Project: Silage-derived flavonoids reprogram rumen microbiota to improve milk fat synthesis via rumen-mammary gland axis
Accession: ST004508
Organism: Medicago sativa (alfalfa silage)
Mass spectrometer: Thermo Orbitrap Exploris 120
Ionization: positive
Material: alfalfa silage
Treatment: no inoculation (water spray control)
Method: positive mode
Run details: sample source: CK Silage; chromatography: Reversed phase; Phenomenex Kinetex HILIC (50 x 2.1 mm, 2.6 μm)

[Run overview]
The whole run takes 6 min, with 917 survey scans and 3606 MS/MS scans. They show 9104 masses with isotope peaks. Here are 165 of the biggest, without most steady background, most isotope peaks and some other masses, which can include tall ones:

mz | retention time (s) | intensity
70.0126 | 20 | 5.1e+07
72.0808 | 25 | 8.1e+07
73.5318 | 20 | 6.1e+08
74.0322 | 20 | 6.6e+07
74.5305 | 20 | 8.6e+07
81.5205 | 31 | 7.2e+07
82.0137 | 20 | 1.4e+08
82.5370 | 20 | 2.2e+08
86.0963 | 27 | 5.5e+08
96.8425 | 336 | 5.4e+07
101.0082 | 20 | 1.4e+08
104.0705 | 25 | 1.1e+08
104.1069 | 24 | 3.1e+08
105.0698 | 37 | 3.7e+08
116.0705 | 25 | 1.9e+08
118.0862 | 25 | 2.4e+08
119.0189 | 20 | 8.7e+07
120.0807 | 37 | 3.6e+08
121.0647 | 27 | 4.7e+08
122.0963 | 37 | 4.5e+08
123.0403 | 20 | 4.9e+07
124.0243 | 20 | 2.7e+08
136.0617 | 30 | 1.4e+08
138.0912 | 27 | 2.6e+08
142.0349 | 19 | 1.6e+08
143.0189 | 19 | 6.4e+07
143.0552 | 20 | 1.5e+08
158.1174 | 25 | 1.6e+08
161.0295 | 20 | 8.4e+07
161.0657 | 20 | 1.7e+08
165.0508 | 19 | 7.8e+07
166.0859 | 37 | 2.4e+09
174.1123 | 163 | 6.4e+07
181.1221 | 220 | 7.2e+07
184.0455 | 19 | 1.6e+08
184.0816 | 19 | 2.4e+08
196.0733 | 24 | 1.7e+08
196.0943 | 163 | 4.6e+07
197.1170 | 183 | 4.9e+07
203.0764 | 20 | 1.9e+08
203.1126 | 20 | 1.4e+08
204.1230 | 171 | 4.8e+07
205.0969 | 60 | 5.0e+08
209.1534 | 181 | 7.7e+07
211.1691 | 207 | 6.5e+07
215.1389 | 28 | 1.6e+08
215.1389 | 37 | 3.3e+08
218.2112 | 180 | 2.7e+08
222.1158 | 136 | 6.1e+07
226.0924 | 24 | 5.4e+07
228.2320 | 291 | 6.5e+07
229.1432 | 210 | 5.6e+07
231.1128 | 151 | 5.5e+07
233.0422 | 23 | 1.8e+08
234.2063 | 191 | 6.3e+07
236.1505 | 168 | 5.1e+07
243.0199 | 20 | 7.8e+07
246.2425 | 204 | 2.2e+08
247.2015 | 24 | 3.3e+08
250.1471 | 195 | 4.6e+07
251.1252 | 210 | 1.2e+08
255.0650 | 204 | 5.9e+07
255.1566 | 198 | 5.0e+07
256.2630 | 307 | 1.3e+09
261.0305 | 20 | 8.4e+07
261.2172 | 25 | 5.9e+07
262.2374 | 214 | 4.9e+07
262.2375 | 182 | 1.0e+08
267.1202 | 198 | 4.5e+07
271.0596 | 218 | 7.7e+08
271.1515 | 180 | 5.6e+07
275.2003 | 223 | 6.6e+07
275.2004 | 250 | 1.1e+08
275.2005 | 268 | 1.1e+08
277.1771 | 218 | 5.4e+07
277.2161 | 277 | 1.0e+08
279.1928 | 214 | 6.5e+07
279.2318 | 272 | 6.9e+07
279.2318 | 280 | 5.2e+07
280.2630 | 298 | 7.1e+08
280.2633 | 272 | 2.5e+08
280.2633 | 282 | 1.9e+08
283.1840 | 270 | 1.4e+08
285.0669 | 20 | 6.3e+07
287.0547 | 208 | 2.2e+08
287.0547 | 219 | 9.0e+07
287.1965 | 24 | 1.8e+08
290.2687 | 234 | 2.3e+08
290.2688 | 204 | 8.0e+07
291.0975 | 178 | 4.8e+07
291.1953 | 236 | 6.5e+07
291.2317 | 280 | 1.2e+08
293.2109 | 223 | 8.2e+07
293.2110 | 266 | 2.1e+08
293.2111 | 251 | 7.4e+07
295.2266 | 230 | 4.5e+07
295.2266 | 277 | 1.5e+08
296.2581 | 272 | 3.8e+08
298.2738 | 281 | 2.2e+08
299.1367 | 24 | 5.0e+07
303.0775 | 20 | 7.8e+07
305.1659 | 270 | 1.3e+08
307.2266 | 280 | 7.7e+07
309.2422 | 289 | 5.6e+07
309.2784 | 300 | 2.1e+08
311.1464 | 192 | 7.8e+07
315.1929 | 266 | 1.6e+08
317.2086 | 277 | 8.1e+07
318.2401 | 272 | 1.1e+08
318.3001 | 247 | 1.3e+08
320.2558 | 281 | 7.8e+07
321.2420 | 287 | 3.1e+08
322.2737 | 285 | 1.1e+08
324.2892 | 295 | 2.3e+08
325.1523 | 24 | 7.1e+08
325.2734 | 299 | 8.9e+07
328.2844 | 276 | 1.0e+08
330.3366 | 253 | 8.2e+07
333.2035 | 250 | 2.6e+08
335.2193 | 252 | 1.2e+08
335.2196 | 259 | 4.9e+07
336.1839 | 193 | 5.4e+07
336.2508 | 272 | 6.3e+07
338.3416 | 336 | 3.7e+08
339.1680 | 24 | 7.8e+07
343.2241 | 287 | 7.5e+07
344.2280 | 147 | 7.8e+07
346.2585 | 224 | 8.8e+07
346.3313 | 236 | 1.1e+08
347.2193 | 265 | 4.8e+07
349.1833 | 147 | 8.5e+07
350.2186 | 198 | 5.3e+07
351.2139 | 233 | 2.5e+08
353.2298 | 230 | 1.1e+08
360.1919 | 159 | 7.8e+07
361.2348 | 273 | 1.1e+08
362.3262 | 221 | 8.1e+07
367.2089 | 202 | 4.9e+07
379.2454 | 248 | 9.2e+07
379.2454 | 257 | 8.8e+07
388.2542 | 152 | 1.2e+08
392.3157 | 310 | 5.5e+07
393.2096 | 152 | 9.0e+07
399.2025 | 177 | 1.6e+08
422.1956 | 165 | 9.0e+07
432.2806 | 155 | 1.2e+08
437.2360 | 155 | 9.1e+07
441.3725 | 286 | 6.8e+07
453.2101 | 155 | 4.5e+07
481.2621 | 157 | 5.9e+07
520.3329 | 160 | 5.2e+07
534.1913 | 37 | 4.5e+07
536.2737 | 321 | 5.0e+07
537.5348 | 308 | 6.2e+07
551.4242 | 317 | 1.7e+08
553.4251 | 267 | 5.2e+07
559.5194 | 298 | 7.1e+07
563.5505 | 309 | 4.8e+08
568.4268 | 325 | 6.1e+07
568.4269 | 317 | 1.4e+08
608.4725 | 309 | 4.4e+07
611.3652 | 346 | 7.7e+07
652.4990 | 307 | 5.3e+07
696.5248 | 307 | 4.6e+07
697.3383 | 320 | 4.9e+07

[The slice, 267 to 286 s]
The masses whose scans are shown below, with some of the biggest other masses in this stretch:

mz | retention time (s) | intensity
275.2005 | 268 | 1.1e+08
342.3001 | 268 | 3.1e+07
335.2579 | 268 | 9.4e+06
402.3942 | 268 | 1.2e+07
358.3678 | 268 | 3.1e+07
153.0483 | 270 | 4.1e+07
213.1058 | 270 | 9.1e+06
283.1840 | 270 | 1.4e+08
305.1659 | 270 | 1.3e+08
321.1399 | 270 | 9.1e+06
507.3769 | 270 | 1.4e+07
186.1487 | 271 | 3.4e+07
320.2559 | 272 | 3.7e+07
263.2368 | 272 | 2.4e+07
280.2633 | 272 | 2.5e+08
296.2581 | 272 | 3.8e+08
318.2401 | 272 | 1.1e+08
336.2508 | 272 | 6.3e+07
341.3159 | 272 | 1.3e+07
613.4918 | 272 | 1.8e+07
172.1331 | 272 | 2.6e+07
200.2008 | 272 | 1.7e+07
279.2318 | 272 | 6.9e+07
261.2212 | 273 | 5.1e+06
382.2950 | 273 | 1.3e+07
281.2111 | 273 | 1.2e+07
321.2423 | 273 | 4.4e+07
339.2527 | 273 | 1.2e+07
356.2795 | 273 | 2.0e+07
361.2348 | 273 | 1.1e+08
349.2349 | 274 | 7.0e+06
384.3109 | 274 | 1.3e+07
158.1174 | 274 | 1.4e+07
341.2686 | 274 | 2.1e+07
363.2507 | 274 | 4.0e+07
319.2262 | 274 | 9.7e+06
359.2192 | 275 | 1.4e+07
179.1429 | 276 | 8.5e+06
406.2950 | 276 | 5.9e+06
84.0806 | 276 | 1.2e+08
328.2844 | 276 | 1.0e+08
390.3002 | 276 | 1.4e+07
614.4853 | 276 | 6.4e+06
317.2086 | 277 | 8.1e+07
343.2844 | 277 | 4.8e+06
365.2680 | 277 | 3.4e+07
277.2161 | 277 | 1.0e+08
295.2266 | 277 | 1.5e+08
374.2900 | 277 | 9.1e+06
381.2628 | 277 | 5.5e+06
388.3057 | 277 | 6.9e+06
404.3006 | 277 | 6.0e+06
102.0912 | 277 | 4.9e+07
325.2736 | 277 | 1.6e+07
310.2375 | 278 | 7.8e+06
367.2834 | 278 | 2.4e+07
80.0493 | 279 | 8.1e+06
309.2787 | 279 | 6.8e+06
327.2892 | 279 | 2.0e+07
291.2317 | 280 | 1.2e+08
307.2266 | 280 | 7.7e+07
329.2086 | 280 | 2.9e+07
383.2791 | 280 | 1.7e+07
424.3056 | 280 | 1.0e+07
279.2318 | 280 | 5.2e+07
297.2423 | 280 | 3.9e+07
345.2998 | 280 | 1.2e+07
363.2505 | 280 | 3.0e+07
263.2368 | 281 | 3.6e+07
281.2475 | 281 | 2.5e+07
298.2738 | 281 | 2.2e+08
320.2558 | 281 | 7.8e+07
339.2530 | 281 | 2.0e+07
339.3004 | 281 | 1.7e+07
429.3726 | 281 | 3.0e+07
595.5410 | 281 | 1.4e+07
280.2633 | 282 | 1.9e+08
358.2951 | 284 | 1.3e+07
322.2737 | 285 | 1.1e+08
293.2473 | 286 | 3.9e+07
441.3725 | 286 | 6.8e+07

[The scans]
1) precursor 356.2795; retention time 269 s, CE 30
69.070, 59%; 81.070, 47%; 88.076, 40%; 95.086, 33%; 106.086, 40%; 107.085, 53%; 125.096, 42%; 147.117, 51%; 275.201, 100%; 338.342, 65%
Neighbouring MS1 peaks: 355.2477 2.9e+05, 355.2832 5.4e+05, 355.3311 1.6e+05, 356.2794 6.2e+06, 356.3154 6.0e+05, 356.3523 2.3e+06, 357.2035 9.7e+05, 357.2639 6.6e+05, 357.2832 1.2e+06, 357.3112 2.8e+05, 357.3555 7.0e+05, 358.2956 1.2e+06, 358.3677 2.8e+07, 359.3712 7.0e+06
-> Ion formula C20H38NO4+; adduct and structure open.
Peaks: 69.070 = C5H9+; 81.070 = C6H9+; 95.086 = C7H11+; 107.085 = C8H11+; 125.096 = C8H13O+; 147.117 = C11H15+; 275.201 = C18H27O2+

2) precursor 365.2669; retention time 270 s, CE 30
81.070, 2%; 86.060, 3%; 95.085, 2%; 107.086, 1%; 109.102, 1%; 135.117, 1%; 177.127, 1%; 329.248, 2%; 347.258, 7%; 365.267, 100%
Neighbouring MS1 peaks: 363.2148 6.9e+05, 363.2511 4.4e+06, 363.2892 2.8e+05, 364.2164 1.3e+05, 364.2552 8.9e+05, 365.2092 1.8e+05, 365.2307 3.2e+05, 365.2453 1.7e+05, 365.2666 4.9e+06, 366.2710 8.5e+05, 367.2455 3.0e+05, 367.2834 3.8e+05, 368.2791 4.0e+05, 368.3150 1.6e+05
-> Ion C22H37O4+, likely [M+H]+ of C22H36O4; structure open.
Peaks: 81.070 = C6H9+; 95.085 = C7H11+; 107.086 = C8H11+; 109.102 = C8H13+; 135.117 = C10H15+; 177.127 = C12H17O+; 329.248 = C22H33O2+ (loss of 2 H2O); 347.258 = C22H35O3+ (loss of H2O); 365.267 = C22H37O4+ (precursor)

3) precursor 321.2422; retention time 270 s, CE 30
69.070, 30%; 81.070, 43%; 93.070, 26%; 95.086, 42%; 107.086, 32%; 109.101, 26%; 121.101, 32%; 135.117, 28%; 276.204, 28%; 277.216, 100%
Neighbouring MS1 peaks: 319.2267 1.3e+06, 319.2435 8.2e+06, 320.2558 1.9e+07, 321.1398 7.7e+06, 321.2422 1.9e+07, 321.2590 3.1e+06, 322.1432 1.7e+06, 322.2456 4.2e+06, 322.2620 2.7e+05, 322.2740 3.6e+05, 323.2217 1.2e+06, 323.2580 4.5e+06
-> Ion formula C20H33O3+; adduct and structure open.
Peaks: 69.070 = C5H9+; 81.070 = C6H9+; 93.070 = C7H9+; 95.086 = C7H11+; 107.086 = C8H11+; 109.101 = C8H13+; 121.101 = C9H13+; 135.117 = C10H15+; 277.216 = C18H29O2+ (loss of C2H4O)

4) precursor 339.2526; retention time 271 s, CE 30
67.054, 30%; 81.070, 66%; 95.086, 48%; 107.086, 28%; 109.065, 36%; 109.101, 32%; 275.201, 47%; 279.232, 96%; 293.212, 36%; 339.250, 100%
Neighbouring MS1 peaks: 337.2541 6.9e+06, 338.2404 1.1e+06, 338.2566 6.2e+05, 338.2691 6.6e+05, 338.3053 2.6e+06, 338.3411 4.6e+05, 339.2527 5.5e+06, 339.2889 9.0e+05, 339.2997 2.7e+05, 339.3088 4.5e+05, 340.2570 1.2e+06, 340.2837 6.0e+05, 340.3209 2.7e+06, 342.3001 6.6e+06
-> Mass differences fit C2H6O to 293.212, C2H4O2 to 279.232. Fragments with one fitting formula: 109.101 C8H13+, 109.065 C7H9O+, 107.086 C8H11+, 95.086 C7H11+, 81.070 C6H9+, 67.054 C5H7+. Formula: undetermined. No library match.

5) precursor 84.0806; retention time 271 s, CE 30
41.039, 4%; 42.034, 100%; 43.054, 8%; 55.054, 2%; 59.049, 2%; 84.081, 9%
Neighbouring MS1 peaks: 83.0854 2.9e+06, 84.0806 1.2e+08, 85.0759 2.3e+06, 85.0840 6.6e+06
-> Ion formula C5H10N+; adduct and structure open. Likely class: Organonitrogen compounds.
Peaks: 42.034 = C2H4N+ (loss of C3H6); 43.054 = C3H7+ (loss of C2H3N); 84.081 = C5H10N+ (precursor)

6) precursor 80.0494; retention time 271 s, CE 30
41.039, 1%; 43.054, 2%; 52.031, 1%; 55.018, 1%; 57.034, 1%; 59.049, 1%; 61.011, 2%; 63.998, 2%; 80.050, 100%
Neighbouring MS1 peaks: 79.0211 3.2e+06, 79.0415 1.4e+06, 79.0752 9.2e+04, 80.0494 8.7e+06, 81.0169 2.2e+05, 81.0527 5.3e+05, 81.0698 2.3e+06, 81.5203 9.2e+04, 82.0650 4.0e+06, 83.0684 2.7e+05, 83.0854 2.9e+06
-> Best ion formula, uncertain: C5H6N+.

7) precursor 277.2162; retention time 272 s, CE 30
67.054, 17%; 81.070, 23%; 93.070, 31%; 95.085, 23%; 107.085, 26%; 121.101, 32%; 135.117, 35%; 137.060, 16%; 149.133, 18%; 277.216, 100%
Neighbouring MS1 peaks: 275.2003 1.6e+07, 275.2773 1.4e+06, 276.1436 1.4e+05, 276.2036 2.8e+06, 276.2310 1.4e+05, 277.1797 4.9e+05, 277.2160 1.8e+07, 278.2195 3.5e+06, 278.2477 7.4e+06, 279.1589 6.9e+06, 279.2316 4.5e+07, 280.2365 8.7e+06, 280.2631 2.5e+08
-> Ion formula C18H29O2+; adduct and structure open.
Peaks: 67.054 = C5H7+; 81.070 = C6H9+; 93.070 = C7H9+; 95.085 = C7H11+; 107.085 = C8H11+; 121.101 = C9H13+; 135.117 = C10H15+; 137.060 = C8H9O2+; 149.133 = C11H17+; 277.216 = C18H29O2+ (precursor)

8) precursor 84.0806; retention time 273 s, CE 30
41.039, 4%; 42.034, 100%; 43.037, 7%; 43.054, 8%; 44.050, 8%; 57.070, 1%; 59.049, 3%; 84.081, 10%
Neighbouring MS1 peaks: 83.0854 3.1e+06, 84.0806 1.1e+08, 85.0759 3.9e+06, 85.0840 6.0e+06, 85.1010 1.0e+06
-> Ion formula C5H10N+; adduct and structure open.
Peaks: 42.034 = C2H4N+ (loss of C3H6); 43.054 = C3H7+ (loss of C2H3N); 44.050 = C2H6N+ (loss of C3H4); 84.081 = C5H10N+ (precursor)

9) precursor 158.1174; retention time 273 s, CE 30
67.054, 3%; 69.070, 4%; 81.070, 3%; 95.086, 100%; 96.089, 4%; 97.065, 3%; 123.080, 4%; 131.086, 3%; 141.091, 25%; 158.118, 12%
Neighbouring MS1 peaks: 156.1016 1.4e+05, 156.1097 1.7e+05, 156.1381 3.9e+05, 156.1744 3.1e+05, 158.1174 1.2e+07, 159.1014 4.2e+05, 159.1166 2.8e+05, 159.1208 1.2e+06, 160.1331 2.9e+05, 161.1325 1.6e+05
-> Ion formula C8H16NO2+; adduct and structure open.
Peaks: 69.070 = C5H9+ (loss of C3H7NO2); 95.086 = C7H11+ (loss of CH5NO2); 123.080 = C8H11O+ (loss of H2O + NH3); 141.091 = C8H13O2+ (loss of NH3); 158.118 = C8H16NO2+ (precursor)

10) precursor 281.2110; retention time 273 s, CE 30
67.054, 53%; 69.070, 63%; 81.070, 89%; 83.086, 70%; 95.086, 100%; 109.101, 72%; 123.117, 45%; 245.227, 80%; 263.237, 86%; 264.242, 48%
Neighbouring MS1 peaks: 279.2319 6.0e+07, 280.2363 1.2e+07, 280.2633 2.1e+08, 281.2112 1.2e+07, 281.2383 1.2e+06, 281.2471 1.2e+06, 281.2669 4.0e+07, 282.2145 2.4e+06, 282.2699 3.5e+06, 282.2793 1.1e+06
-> Ion formula C17H29O3+; adduct and structure open. Possibly formed in the source.
Peaks: 67.054 = C5H7+; 69.070 = C5H9+; 81.070 = C6H9+; 83.086 = C6H11+; 95.086 = C7H11+; 109.101 = C8H13+; 123.117 = C9H15+

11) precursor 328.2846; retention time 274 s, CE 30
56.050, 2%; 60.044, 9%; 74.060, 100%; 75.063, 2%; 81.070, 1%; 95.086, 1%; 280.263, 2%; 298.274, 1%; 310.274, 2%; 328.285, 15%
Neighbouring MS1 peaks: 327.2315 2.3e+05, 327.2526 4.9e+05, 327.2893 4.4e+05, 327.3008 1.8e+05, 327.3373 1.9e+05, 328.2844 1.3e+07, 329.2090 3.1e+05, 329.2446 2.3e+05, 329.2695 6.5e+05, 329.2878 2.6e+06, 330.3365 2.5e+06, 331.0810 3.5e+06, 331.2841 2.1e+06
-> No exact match. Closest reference: 3-hydroxyhexadecanoyl serine, CCCCCCCCCCCCCC(O)CC(=O)NC(CO)C(=O)O ([M+H]+ 360.2744), shifted by -31.9898 (-O2). Likely C19H37NO3, observed as [M+H]+. Suggests two oxygens fewer. The link is tentative.
Peaks: 56.050 = C3H6N+; 60.044 = C2H6NO+; 74.060 = C3H8NO+; 81.070 = C6H9+; 95.086 = C7H11+; 310.274 = C19H36NO2+ (loss of H2O); 328.285 = C19H38NO3+ (precursor)

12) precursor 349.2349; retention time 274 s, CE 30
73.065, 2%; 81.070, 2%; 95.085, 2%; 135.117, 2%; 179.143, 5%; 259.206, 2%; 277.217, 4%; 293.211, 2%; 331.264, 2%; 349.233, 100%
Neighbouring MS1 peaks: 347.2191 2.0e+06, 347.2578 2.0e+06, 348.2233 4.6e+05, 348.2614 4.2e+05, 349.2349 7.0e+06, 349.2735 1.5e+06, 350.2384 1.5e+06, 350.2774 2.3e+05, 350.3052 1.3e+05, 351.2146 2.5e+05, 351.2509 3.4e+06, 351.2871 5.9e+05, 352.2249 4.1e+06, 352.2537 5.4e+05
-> Best ion formula, uncertain: C19H34NaO4+. Another ion of the same compound would help confirm this.
Peaks: 73.065 = C4H9O+; 81.070 = C6H9+; 95.085 = C7H11+; 135.117 = C10H15+; 179.143 = C12H19O+; 259.206 = C18H27O+; 277.217 = C18H29O2+; 293.211 = C18H29O3+; 349.233 = C19H34NaO4+ (precursor)

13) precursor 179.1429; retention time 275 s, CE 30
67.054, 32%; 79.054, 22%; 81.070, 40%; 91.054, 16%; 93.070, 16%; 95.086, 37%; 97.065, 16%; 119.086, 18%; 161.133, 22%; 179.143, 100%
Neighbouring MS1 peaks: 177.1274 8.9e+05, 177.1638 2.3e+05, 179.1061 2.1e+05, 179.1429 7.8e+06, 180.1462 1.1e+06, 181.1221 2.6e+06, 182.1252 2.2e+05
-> Ion formula C12H19O+; adduct and structure open.
Peaks: 67.054 = C5H7+; 79.054 = C6H7+; 81.070 = C6H9+ (loss of C6H10O); 91.054 = C7H7+ (loss of C5H12O); 93.070 = C7H9+ (loss of C5H10O); 95.086 = C7H11+ (loss of C5H8O); 97.065 = C6H9O+ (loss of C6H10); 119.086 = C9H11+ (loss of C3H8O); 161.133 = C12H17+ (loss of H2O); 179.143 = C12H19O+ (precursor)

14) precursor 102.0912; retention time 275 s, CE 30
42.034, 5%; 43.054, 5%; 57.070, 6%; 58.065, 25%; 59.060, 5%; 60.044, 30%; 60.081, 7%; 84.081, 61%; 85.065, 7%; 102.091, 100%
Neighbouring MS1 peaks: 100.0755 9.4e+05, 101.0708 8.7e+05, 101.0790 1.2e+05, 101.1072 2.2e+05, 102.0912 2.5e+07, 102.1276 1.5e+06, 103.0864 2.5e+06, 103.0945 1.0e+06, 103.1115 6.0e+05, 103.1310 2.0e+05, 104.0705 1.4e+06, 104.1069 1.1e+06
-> Ion formula C5H12NO+; adduct and structure open. Possibly formed in the source.
Peaks: 42.034 = C2H4N+ (loss of C3H8O); 43.054 = C3H7+ (loss of C2H5NO); 57.070 = C4H9+ (loss of CH3NO); 58.065 = C3H8N+ (loss of C2H4O); 60.044 = C2H6NO+ (loss of C3H6); 60.081 = C3H10N+ (loss of C2H2O); 84.081 = C5H10N+ (loss of H2O); 85.065 = C5H9O+ (loss of NH3); 102.091 = C5H12NO+ (precursor)

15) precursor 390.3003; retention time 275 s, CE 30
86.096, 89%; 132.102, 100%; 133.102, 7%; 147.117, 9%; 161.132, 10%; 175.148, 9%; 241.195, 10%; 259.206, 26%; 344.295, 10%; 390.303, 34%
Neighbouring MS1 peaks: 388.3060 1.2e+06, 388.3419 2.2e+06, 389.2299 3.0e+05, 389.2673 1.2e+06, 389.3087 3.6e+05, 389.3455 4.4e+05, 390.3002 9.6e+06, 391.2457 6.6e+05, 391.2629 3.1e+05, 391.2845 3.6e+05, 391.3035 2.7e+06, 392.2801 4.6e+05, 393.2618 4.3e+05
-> [M+H]+ of FA 18:4 amide of leucine, C24H39NO3; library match, given at the level the spectrum supports.
Peaks: 86.096 = C5H12N+; 132.102 = C6H14NO2+; 133.102 = C10H13+; 147.117 = C11H15+; 161.132 = C12H17+; 175.148 = C13H19+; 241.195 = C18H25+; 259.206 = C18H27O+; 344.295 = C23H38NO+ (loss of CH2O2); 390.303 = C24H40NO3+ (precursor)

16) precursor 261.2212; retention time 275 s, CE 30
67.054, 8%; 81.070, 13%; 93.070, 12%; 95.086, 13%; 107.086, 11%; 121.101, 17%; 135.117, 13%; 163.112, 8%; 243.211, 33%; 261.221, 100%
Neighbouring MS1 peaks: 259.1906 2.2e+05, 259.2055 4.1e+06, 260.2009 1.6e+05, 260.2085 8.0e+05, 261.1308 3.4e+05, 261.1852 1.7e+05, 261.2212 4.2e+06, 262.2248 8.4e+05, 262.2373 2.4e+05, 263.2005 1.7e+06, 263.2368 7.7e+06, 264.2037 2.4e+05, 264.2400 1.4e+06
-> Ion formula C18H29O+; adduct and structure open. Likely class: Fatty Acyls.
Peaks: 67.054 = C5H7+; 81.070 = C6H9+; 93.070 = C7H9+; 95.086 = C7H11+; 107.086 = C8H11+; 121.101 = C9H13+; 135.117 = C10H15+; 163.112 = C11H15O+ (loss of C7H14); 243.211 = C18H27+ (loss of H2O); 261.221 = C18H29O+ (precursor)

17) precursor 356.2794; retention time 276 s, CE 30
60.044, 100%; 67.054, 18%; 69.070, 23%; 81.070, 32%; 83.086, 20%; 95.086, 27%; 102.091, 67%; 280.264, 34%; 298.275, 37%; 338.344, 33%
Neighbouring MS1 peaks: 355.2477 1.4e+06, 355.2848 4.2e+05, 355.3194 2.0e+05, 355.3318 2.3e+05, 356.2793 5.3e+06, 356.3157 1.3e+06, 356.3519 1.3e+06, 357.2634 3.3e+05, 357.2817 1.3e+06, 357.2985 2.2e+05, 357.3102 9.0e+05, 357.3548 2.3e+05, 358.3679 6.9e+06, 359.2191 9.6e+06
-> Ion formula C20H38NO4+; adduct and structure open.
Peaks: 60.044 = C2H6NO+; 67.054 = C5H7+; 69.070 = C5H9+; 81.070 = C6H9+; 83.086 = C6H11+; 95.086 = C7H11+; 102.091 = C5H12NO+; 280.264 = C18H34NO+ (loss of C2H4O3); 298.275 = C18H36NO2+ (loss of C2H2O2)

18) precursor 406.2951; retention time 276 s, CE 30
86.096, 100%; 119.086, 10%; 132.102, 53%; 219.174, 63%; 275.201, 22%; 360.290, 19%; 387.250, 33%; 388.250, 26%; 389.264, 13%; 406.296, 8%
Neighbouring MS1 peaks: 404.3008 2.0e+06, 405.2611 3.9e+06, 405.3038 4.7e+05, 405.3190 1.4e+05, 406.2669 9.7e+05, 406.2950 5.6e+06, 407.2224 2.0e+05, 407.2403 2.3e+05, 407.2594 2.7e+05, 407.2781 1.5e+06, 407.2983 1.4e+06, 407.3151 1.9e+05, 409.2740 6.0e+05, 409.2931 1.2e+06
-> Ion formula C24H40NO4+; adduct and structure open.
Peaks: 86.096 = C5H12N+; 119.086 = C9H11+; 132.102 = C6H14NO2+; 219.174 = C15H23O+; 275.201 = C18H27O2+; 360.290 = C23H38NO2+ (loss of CH2O2); 406.296 = C24H40NO4+ (precursor)

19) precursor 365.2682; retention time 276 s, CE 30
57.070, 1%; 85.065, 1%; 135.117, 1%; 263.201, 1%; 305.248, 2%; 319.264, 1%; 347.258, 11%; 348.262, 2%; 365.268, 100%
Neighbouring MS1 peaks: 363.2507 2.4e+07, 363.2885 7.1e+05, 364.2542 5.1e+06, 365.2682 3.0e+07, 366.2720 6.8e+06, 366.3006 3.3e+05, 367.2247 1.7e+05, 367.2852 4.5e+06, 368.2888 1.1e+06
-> Ion formula C22H37O4+; adduct and structure open.
Peaks: 57.070 = C4H9+; 85.065 = C5H9O+; 135.117 = C10H15+; 263.201 = C17H27O2+; 305.248 = C20H33O2+ (loss of C2H4O2); 319.264 = C21H35O2+ (loss of CH2O2); 347.258 = C22H35O3+ (loss of H2O); 365.268 = C22H37O4+ (precursor)

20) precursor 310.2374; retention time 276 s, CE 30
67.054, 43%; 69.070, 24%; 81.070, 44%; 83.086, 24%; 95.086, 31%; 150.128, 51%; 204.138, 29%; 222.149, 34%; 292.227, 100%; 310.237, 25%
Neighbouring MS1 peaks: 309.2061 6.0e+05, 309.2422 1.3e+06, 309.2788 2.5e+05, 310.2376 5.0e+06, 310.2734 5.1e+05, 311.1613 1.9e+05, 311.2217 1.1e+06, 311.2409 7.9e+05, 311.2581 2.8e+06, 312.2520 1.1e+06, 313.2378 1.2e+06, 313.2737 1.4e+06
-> Ion formula C18H32NO3+; adduct and structure open.
Peaks: 67.054 = C5H7+; 69.070 = C5H9+; 81.070 = C6H9+; 83.086 = C6H11+; 95.086 = C7H11+; 150.128 = C10H16N+; 222.149 = C13H20NO2+ (loss of C5H12O); 292.227 = C18H30NO2+ (loss of H2O); 310.237 = C18H32NO3+ (precursor)

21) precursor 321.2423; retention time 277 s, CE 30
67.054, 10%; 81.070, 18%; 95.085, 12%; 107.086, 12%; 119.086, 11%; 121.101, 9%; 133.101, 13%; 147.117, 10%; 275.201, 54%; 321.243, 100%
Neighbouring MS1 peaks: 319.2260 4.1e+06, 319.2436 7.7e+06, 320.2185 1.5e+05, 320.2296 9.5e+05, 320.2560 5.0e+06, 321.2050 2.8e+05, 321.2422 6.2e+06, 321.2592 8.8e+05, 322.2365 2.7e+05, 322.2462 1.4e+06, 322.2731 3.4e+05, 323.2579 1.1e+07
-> Ion formula C20H33O3+; adduct and structure open. Possibly formed in the source.
Peaks: 67.054 = C5H7+; 81.070 = C6H9+; 95.085 = C7H11+; 107.086 = C8H11+; 119.086 = C9H11+; 121.101 = C9H13+; 133.101 = C10H13+; 147.117 = C11H15+; 275.201 = C18H27O2+ (loss of C2H6O); 321.243 = C20H33O3+ (precursor)

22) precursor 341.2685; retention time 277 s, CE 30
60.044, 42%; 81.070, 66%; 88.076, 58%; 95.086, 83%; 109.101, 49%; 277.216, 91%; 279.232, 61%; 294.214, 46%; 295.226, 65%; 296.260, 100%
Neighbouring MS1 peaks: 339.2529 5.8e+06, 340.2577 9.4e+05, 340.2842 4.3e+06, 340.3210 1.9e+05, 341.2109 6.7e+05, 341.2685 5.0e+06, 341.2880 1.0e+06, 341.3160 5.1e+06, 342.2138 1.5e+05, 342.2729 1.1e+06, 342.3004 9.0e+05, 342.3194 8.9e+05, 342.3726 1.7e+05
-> Ion C20H37O4+, likely [M+H]+ of C20H36O4; structure open. The spectrum may be mixed.
Peaks: 81.070 = C6H9+; 95.086 = C7H11+; 109.101 = C8H13+; 277.216 = C18H29O2+; 279.232 = C18H31O2+ (loss of C2H6O2); 295.226 = C18H31O3+ (loss of C2H6O)

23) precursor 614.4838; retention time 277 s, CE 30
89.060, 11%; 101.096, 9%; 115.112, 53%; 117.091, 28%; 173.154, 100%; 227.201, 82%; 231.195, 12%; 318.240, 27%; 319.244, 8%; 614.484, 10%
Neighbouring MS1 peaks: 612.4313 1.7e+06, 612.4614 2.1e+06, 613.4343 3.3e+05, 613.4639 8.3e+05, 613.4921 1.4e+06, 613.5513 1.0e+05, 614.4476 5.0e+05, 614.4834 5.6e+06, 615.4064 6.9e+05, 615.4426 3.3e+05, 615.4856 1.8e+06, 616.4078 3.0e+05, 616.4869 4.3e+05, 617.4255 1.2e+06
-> Ion C31H68NO10+, likely [M+NH4]+ of C31H64O10; structure open.
Peaks: 89.060 = C4H9O2+; 101.096 = C6H13O+; 115.112 = C7H15O+; 117.091 = C6H13O2+; 173.154 = C10H21O2+; 227.201 = C14H27O2+; 231.195 = C13H27O3+; 614.484 = C31H68NO10+ (precursor)
Candidates for C31H64O10 [M+NH4]+, with the chance of each: CCCCOCC(C)OCC(C)OCC(C)OCC(C)OCC(C)OCC(C)OCC(C)OCC(C)OCC(C)O (43%); CCCCOC(C)COC(C)COC(C)COC(C)COC(C)COC(C)COC(C)COC(C)COC(C)CO (14%); none of these (43%)

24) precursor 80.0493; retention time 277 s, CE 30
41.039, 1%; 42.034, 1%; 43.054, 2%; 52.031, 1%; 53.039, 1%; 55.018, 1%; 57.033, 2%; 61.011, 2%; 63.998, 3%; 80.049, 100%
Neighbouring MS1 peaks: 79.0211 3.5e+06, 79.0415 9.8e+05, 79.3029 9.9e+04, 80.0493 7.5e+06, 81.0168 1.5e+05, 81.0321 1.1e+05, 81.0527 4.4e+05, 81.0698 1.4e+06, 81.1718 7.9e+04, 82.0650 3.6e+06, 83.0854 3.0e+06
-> Best ion formula, uncertain: C5H6N+.

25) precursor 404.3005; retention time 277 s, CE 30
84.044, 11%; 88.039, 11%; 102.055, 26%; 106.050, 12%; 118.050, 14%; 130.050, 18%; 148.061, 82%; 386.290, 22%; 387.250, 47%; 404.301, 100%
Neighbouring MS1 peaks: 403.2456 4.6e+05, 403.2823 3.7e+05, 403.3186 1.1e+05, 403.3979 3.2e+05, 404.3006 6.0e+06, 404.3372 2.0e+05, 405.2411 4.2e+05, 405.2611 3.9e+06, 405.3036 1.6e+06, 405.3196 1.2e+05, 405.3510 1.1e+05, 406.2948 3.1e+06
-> Ion C21H42NO6+, likely [M+H]+ of C21H41NO6; structure open.
Peaks: 84.044 = C4H6NO+; 88.039 = C3H6NO2+; 102.055 = C4H8NO2+; 106.050 = C3H8NO3+; 118.050 = C4H8NO3+; 130.050 = C5H8NO3+; 148.061 = C5H10NO4+; 386.290 = C21H40NO5+ (loss of H2O); 404.301 = C21H42NO6+ (precursor)

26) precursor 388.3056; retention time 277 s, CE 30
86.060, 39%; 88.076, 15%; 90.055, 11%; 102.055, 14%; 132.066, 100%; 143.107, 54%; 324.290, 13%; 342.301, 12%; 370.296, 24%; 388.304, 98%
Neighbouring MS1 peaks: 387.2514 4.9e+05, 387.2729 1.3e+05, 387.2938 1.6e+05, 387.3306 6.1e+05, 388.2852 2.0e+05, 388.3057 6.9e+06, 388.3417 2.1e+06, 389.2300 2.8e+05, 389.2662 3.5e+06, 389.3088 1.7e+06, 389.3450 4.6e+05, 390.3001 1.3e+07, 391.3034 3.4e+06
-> Ion C21H42NO5+, likely [M+H]+ of C21H41NO5; structure open.
Peaks: 86.060 = C4H8NO+; 88.076 = C4H10NO+; 90.055 = C3H8NO2+; 102.055 = C4H8NO2+; 132.066 = C5H10NO3+; 143.107 = C8H15O2+; 324.290 = C20H38NO2+ (loss of CH2O2 + H2O); 342.301 = C20H40NO3+ (loss of CH2O2); 370.296 = C21H40NO4+ (loss of H2O); 388.304 = C21H42NO5+ (precursor)

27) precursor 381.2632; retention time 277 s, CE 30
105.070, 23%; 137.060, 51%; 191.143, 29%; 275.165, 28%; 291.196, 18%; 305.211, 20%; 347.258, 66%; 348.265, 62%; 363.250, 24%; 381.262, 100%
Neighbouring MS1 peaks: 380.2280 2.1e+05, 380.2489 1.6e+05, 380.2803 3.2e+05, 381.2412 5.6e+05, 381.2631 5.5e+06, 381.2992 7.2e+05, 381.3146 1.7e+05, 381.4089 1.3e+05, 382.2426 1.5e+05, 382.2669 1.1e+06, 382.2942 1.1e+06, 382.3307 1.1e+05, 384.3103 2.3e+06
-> Best ion formula, uncertain: C22H37O5+. Another ion of the same compound would help confirm this.
Peaks: 105.070 = C8H9+; 137.060 = C8H9O2+; 191.143 = C13H19O+; 291.196 = C18H27O3+ (loss of C4H10O2); 305.211 = C19H29O3+ (loss of C3H8O2); 381.262 = C22H37O5+ (precursor)

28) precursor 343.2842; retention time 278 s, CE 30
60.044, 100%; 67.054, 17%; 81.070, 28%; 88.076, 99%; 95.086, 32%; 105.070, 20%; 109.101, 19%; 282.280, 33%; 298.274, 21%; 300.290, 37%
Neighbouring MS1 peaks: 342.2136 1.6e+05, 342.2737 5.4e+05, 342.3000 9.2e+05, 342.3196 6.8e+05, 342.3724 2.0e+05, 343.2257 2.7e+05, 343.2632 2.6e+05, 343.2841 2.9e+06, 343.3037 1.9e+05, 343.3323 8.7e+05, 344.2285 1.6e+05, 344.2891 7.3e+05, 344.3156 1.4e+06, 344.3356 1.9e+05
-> Ion formula C20H39O4+; adduct and structure open. Some main peaks are unassigned, so the spectrum may be mixed.

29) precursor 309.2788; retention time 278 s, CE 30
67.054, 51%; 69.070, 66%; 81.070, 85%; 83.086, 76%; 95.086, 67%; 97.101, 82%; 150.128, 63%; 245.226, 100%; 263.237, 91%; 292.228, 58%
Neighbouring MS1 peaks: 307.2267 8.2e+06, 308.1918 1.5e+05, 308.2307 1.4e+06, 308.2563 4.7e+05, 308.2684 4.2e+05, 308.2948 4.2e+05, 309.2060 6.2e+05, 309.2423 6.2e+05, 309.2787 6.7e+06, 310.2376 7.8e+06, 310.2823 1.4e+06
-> C20H36O2, [M+H]+: FA 18:2 ethyl ester or an isomer (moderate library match).
Peaks: 81.070 = C6H9+; 83.086 = C6H11+; 95.086 = C7H11+; 97.101 = C7H13+; 245.226 = C18H29+; 263.237 = C18H31O+ (loss of C2H6O)

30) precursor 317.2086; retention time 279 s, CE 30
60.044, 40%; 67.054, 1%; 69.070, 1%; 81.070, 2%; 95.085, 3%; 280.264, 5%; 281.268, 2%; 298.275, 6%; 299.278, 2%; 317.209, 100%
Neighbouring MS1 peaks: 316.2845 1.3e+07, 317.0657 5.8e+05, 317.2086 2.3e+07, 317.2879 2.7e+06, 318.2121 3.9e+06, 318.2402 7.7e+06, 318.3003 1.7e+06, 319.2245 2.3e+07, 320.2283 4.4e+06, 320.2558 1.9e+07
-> Ion formula C18H30NaO3+; adduct and structure open. Another ion of the same compound would help confirm this.

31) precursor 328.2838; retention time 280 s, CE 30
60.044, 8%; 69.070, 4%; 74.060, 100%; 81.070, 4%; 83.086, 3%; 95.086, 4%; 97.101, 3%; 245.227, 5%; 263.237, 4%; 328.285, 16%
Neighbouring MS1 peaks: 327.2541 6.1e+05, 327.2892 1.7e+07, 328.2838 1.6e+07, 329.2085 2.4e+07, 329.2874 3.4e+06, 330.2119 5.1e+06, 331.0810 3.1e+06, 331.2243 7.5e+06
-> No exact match. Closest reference: 3-hydroxyhexadecanoyl serine, CCCCCCCCCCCCCC(O)CC(=O)NC(CO)C(=O)O ([M+H]+ 360.2744), shifted by -31.9898 (-O2). Formula C19H37NO3, [M+H]+. Suggests two oxygens fewer. The link is tentative.
Peaks: 60.044 = C2H6NO+; 69.070 = C5H9+; 74.060 = C3H8NO+; 81.070 = C6H9+; 83.086 = C6H11+; 95.086 = C7H11+; 97.101 = C7H13+; 328.285 = C19H38NO3+ (precursor)

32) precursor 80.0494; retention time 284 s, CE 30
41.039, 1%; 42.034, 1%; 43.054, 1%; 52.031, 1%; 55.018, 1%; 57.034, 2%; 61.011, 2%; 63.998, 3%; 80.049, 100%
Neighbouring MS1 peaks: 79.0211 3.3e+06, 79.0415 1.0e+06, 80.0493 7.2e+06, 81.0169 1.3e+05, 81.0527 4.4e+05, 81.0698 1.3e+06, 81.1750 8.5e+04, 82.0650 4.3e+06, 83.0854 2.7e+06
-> Best ion formula, uncertain: C5H6N+.

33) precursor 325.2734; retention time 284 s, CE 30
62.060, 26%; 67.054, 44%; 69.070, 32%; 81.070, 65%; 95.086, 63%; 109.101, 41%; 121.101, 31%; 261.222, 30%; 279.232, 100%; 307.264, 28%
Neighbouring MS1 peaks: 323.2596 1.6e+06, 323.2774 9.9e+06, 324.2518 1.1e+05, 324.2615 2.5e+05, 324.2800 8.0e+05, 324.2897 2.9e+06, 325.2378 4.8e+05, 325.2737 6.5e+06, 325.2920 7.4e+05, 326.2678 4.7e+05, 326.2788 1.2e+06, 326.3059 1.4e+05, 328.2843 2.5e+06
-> Ion C20H37O3+, likely [M+H]+ of C20H36O3; structure open.
Peaks: 67.054 = C5H7+; 69.070 = C5H9+; 81.070 = C6H9+; 95.086 = C7H11+; 109.101 = C8H13+; 121.101 = C9H13+; 261.222 = C18H29O+; 279.232 = C18H31O2+ (loss of C2H6O); 307.264 = C20H35O2+ (loss of H2O)

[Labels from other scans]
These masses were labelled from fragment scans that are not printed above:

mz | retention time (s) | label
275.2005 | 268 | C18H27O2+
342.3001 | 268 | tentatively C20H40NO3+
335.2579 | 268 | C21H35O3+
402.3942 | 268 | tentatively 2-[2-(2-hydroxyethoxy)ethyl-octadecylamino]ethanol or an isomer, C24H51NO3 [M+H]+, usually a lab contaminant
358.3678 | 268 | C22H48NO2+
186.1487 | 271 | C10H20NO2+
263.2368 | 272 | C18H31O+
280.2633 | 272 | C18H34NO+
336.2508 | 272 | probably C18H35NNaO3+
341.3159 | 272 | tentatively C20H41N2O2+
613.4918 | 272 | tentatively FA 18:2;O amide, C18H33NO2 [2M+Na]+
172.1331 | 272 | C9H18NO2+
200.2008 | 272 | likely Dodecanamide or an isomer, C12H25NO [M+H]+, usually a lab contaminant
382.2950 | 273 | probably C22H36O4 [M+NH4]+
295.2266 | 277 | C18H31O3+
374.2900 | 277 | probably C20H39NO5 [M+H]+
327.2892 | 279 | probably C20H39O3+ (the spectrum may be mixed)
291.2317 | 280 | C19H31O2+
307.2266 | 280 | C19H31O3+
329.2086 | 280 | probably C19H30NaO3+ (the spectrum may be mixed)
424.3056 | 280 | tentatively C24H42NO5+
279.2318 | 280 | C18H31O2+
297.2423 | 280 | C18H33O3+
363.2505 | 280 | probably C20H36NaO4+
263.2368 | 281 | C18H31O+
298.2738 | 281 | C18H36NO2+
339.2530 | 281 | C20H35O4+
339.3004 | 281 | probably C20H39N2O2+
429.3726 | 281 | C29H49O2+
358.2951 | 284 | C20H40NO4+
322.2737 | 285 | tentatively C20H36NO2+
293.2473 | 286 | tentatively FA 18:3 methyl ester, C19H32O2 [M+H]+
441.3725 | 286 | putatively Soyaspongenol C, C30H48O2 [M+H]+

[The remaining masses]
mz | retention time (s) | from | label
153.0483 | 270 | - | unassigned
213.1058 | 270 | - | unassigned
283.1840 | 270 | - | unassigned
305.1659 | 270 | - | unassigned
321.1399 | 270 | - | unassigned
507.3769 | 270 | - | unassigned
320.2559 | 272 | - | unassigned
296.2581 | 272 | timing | probably [M+H]+ of the molecule that gives 613.4918 (tentatively FA 18:2;O amide)
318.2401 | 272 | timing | probably [M+Na]+ of the molecule that gives 613.4918 (tentatively FA 18:2;O amide)
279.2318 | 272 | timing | probably [M+H-NH3]+ of the molecule that gives 613.4918 (tentatively FA 18:2;O amide)
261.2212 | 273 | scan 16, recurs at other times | C18H29O+ (perhaps background, or a peak's tail)
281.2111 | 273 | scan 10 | C17H29O3+
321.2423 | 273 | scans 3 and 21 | C20H33O3+
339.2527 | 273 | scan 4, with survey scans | probably an isotope peak of 336.2508
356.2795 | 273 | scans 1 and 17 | C20H38NO4+
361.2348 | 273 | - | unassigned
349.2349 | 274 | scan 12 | tentatively C19H34NaO4+
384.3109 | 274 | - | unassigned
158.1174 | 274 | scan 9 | C8H16NO2+
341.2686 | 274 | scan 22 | probably C20H36O4 [M+H]+ (the spectrum may be mixed)
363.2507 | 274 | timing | probably [M+Na]+ of the molecule that gives 341.2686 (C20H36O4)
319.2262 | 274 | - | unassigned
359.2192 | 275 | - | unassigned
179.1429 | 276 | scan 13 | C12H19O+
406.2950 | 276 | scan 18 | C24H40NO4+
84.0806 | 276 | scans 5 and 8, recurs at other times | C5H10N+ (perhaps background, or a peak's tail)
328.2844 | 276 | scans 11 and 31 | probably C19H37NO3 [M+H]+
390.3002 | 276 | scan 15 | putatively FA 18:4 amide of leucine, C24H39NO3 [M+H]+
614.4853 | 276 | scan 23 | probably C31H64O10 [M+NH4]+
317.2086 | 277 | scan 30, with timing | probably [M+Na]+ of the molecule that gives 295.2266 (C18H30O3)
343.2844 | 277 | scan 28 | probably C20H39O4+ (the spectrum may be mixed)
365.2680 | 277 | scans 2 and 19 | probably C22H36O4 [M+H]+
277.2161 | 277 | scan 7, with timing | probably [M+H-H2O]+ of the molecule that gives 295.2266 (C18H30O3)
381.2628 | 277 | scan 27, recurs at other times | tentatively C22H37O5+ (perhaps background, or a peak's tail)
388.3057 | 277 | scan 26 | probably C21H41NO5 [M+H]+
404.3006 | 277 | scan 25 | probably C21H41NO6 [M+H]+
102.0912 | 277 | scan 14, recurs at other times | C5H12NO+ (perhaps background, or a peak's tail)
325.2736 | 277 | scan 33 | probably C20H36O3 [M+H]+
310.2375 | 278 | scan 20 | C18H32NO3+
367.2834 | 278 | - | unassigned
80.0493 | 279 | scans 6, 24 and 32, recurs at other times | tentatively C5H6N+ (perhaps background, or a peak's tail)
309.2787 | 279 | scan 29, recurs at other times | tentatively FA 18:2 ethyl ester or an isomer, C20H36O2 [M+H]+ (perhaps background, or a peak's tail)
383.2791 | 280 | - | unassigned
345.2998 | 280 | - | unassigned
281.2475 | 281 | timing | probably [M+H-NH3]+ of the molecule that gives 298.2738 (C18H35NO2)
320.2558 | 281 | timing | probably [M+Na]+ of the molecule that gives 298.2738 (C18H35NO2)
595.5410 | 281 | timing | probably [2M+H]+ of the molecule that gives 298.2738 (C18H35NO2)
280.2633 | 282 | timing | probably [M+H-H2O]+ of the molecule that gives 298.2738 (C18H35NO2)

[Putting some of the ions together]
- At 272 s, 4 masses probably come from one molecule, tentatively FA 18:2;O amide (C18H33NO2): 613.4918 [2M+Na]+, 296.2581 [M+H]+, 318.2401 [M+Na]+ and 279.2318 [M+H-NH3]+.
- At 274 s, 2 masses probably come from one molecule, C20H36O4: 341.2686 [M+H]+ and 363.2507 [M+Na]+.
- At 277 s, 3 masses probably come from one molecule, C18H30O3: 295.2266 [M+H]+, 317.2086 [M+Na]+ and 277.2161 [M+H-H2O]+.
- At 281 s, 5 masses probably come from one molecule, C18H35NO2: 298.2738 [M+H]+, 320.2558 [M+Na]+, 280.2633 [M+H-H2O]+, 595.5410 [2M+H]+ and 281.2475 [M+H-NH3]+.